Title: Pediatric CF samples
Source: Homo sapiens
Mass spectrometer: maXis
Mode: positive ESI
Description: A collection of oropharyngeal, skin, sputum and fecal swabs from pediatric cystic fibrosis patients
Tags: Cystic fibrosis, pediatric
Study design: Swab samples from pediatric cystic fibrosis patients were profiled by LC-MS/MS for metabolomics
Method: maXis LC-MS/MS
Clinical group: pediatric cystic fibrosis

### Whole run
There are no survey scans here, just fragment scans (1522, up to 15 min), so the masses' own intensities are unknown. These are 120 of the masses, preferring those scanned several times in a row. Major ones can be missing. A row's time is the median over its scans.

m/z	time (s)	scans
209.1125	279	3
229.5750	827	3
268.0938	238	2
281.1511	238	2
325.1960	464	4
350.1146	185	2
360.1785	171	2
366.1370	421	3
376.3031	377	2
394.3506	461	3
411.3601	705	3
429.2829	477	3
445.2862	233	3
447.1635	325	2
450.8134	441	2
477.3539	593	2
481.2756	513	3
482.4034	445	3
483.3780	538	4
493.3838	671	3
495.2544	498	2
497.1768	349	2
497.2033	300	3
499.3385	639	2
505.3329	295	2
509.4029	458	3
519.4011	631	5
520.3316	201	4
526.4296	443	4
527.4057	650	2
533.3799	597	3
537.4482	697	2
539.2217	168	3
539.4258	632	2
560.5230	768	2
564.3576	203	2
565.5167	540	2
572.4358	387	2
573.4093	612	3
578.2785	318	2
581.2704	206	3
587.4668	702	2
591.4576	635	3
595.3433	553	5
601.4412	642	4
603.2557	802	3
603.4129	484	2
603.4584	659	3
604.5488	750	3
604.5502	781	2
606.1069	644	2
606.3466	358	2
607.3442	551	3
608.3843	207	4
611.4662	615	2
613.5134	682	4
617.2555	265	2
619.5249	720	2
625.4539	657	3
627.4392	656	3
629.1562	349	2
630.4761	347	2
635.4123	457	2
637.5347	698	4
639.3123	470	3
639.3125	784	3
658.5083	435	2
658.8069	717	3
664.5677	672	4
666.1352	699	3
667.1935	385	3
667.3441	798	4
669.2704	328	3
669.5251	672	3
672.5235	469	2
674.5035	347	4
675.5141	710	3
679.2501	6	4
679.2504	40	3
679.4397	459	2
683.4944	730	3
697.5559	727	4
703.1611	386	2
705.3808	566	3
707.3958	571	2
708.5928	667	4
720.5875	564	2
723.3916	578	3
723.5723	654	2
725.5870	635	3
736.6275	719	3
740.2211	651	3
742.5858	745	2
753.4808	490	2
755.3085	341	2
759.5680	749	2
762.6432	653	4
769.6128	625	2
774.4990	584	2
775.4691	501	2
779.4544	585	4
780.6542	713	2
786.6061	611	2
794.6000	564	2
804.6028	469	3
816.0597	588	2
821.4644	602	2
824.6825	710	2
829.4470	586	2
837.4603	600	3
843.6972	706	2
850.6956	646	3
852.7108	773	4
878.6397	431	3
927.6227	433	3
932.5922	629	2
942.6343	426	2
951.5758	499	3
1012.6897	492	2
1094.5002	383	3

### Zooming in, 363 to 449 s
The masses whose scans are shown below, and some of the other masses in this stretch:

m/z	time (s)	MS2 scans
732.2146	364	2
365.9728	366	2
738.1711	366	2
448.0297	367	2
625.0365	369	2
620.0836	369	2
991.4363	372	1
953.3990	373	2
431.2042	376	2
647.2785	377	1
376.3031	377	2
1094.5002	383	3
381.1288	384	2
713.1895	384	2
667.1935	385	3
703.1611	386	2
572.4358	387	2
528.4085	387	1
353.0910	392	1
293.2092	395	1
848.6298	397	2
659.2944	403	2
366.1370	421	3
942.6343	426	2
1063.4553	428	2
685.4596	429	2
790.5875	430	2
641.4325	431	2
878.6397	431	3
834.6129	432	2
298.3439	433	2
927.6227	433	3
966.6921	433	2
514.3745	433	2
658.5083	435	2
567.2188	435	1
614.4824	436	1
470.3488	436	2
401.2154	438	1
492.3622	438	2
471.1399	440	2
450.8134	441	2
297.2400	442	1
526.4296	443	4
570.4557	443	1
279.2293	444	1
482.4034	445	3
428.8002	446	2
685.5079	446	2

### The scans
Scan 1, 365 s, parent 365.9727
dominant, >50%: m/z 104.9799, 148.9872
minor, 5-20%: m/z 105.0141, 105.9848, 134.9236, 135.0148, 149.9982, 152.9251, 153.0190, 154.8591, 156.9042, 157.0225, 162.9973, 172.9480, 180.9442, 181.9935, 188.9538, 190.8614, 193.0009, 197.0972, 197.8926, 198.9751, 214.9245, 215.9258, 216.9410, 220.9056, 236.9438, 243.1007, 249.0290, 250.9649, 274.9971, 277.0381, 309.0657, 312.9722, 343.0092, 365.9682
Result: Likely inorganic or metal-containing ion.

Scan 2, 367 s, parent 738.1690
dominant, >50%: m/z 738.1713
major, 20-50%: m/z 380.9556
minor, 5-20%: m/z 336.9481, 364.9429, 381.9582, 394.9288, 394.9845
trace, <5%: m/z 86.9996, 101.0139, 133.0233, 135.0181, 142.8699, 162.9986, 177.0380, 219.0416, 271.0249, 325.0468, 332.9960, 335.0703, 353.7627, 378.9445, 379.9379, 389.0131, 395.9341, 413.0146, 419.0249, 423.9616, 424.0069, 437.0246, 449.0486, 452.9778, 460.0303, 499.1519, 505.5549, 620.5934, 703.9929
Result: No confident formula. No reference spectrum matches.

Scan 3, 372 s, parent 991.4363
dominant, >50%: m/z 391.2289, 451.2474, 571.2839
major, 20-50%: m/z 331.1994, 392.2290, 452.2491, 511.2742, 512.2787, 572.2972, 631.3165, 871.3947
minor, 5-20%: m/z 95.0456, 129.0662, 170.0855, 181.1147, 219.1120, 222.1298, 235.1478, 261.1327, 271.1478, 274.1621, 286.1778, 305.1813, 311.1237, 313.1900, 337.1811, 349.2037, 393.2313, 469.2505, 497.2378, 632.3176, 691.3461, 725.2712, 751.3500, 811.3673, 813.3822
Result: Tentative composition C46H71O23+. Another ion of the same compound would help confirm this.
Peak assignments: m/z 871.3947 C42H63O19+; m/z 751.3500 C38H55O15+; m/z 725.2712 C27H49O22+; m/z 631.3165 C27H51O16+; m/z 572.2972 C32H44O9+•; m/z 511.2742 C23H43O12+; m/z 497.2378 C25H37O10+; m/z 469.2505 C35H33O+; m/z 451.2474 C28H35O5+; m/z 271.1478 C21H19+; m/z 261.1327 C12H21O6+; m/z 235.1478 C18H19+

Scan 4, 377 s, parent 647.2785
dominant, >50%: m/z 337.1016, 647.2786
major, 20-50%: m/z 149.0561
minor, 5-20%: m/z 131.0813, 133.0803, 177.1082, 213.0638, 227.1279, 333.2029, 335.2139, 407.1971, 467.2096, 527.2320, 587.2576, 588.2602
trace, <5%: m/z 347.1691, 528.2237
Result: Mass differences fit C2H4O2 to 587.2576. Fragments with one fitting formula: 131.0813 C5H11N2O2+. No confident formula. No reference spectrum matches.

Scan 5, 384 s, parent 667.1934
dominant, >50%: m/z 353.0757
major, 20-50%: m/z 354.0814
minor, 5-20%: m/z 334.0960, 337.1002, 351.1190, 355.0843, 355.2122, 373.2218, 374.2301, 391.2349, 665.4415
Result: Formula candidates: C29H35N2O16+, score 0.09. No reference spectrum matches.

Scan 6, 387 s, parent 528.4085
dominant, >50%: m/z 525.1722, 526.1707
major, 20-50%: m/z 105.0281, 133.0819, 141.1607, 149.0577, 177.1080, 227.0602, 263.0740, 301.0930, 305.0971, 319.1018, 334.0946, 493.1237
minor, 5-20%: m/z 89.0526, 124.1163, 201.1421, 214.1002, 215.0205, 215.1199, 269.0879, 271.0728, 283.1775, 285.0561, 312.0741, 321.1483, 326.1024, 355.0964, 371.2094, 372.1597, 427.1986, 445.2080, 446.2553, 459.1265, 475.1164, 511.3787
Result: Tentative composition C26H58NO9+. Much of the strong signal is not assigned to this ion.

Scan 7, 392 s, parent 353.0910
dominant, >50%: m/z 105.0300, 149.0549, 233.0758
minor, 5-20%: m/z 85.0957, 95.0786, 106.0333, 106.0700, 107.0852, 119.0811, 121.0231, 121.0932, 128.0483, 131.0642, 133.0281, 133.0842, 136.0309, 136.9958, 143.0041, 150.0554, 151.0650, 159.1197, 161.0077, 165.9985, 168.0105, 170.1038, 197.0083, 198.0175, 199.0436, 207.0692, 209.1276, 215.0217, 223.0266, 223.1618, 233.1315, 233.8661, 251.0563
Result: Fragments with one fitting formula: 128.0483 C9H6N+, 119.0811 C4H11N2O2+, 107.0852 C8H11+. No confident formula. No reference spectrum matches.

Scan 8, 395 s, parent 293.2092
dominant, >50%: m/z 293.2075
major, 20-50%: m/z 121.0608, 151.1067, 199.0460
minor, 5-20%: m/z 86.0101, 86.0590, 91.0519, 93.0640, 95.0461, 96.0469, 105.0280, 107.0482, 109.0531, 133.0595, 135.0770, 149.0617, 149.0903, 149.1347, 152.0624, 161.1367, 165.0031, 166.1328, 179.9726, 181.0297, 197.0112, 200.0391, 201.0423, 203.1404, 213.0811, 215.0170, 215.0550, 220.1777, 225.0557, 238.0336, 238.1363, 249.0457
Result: Fragments with one fitting formula: 166.1328 C9H16N3+, 86.0590 C4H8NO+. No confident formula. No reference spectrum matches.

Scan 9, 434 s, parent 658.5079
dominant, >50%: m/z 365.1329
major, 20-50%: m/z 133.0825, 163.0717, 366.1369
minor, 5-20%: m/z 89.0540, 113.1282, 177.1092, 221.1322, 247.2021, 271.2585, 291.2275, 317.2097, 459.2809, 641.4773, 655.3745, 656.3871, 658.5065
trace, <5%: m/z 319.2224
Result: Composition C33H72NO11+; not identified further. A better scan would help confirm this. Much of the strong signal is not assigned to this ion.

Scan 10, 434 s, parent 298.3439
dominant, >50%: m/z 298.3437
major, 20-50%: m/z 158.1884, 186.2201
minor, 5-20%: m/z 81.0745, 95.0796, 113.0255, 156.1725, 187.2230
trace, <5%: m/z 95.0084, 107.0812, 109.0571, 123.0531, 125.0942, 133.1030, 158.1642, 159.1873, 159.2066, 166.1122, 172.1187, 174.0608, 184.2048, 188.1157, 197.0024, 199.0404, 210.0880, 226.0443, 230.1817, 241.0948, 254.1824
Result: No confident formula. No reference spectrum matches.

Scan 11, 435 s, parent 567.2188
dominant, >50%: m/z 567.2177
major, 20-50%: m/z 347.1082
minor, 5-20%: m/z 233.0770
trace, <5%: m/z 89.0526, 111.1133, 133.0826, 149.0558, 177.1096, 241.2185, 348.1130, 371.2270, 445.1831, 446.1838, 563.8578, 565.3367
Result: Ion C29H36NaO10+, likely [M+Na]+ of C29H36O10; structure open.
Peak assignments: m/z 567.2177 C29H36NaO10+ (precursor); m/z 347.1082 C16H20NaO7+; m/z 233.0770 C11H14NaO4+

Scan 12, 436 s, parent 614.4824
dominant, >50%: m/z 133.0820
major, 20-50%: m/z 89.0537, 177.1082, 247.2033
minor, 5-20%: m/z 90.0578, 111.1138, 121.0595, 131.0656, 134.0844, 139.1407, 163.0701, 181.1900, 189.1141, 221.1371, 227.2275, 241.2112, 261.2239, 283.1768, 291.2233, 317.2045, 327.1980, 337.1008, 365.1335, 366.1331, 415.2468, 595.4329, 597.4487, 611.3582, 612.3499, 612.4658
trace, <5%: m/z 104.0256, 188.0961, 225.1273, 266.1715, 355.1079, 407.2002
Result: Ion C31H68NO10+, likely [M+NH4]+ of C31H64O10; structure open. Much of the strong signal is not assigned to this ion.

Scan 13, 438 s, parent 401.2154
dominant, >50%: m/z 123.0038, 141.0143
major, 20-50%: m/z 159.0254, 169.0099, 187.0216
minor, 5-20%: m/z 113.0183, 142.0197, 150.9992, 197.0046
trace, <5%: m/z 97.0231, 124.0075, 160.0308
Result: Ion C20H33O8+, likely [M+H]+ of C20H32O8; structure open. Much of the strong signal is not assigned to this ion.

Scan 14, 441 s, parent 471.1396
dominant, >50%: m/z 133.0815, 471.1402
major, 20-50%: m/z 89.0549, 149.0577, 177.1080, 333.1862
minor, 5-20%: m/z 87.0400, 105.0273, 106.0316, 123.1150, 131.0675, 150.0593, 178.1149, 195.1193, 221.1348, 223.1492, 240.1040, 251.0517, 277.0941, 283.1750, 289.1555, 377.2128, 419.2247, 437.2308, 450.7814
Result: Tentative composition C23H28KO8+. A better scan would help confirm this. Much of the strong signal is not assigned to this ion.

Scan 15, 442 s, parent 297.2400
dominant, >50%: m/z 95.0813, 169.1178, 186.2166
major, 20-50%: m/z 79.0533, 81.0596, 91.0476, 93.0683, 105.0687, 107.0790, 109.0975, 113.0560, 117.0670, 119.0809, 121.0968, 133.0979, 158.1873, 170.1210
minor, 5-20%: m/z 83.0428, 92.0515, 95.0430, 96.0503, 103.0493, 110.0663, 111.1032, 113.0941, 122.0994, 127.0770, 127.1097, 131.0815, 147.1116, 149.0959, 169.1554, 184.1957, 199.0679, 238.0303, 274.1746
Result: Tentative composition C18H33O3+. A better scan would help confirm this. Much of the strong signal is not assigned to this ion.

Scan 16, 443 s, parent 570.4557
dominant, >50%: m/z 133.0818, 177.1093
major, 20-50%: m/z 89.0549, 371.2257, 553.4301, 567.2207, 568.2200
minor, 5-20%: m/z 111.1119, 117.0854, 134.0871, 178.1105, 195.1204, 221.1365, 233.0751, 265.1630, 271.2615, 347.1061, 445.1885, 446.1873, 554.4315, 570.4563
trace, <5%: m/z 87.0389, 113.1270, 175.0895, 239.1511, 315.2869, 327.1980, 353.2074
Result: Tentative composition C29H64NO9+. A better scan would help confirm this. Much of the strong signal is not assigned to this ion.

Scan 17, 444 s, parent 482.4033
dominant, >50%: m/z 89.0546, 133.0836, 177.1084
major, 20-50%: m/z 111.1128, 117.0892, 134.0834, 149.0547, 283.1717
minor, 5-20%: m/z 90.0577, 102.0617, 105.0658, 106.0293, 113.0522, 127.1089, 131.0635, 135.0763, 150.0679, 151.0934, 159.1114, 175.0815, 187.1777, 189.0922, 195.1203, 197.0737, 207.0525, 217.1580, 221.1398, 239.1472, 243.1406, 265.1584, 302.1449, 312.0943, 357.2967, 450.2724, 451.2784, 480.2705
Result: Composition C25H56NO7+; not identified further. A better scan would help confirm this. Much of the strong signal is not assigned to this ion.

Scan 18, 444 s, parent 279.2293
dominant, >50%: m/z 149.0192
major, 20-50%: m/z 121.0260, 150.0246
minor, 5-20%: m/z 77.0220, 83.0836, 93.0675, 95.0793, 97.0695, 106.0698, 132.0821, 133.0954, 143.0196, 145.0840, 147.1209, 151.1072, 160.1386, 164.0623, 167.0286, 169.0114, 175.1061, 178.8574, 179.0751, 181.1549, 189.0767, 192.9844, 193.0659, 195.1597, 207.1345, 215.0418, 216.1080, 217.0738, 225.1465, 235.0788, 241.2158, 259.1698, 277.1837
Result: Tentative composition C18H31O2+. A better scan would help confirm this. Much of the strong signal is not assigned to this ion.

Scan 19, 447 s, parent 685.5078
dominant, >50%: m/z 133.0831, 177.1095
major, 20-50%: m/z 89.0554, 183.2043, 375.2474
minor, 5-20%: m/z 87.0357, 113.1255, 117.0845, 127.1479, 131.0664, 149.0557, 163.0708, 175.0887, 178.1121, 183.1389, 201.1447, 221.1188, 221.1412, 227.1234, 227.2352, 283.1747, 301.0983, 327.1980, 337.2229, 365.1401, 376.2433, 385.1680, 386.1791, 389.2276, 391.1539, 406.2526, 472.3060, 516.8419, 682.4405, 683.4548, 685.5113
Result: Tentative composition C35H73O12+. A better scan would help confirm this. Much of the strong signal is not assigned to this ion.

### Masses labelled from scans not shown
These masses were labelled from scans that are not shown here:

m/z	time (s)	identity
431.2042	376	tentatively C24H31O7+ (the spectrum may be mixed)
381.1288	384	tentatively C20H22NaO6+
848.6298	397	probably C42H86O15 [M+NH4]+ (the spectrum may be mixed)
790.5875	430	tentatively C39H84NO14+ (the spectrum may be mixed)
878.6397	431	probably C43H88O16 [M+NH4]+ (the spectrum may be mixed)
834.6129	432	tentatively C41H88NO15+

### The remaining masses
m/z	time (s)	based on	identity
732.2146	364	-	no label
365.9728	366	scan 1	probably an inorganic or metal-containing ion
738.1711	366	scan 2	no label
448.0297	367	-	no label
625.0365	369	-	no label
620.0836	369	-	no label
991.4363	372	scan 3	tentatively C46H71O23+
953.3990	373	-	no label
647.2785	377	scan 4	no label
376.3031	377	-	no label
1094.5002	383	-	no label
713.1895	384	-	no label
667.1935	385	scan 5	no label
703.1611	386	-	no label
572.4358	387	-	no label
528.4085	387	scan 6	tentatively C26H58NO9+ (the spectrum may be mixed)
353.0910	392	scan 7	no label
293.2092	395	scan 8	no label
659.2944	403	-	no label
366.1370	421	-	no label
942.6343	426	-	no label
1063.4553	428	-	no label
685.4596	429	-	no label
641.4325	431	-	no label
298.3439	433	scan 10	no label
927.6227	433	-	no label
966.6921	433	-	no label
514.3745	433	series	probably a PEG-type polymer or detergent, in a series 44.026 Da apart in neutral mass
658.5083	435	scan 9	probably C33H72NO11+ (the spectrum may be mixed), in a PEG-type series, so probably a contaminant
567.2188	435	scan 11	probably C29H36O10 [M+Na]+
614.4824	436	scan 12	probably C31H64O10 [M+NH4]+ (the spectrum may be mixed), in a PEG-type series, so probably a contaminant
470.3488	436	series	probably a PEG-type polymer or detergent, in a series 44.026 Da apart in neutral mass
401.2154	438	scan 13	probably C20H32O8 [M+H]+ (the spectrum may be mixed)
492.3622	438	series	probably a PEG-type polymer or detergent, in a series 44.026 Da apart in neutral mass
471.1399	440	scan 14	tentatively C23H28KO8+ (the spectrum may be mixed)
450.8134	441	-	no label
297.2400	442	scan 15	tentatively C18H33O3+ (the spectrum may be mixed)
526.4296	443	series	probably a PEG-type polymer or detergent, in a series 44.026 Da apart in neutral mass
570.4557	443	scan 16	tentatively C29H64NO9+ (the spectrum may be mixed), in a PEG-type series, so probably a contaminant
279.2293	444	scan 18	tentatively C18H31O2+ (the spectrum may be mixed)
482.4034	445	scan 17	probably C25H56NO7+ (the spectrum may be mixed), in a PEG-type series, so probably a contaminant
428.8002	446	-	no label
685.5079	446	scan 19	tentatively C35H73O12+ (the spectrum may be mixed), in a PEG-type series, so probably a contaminant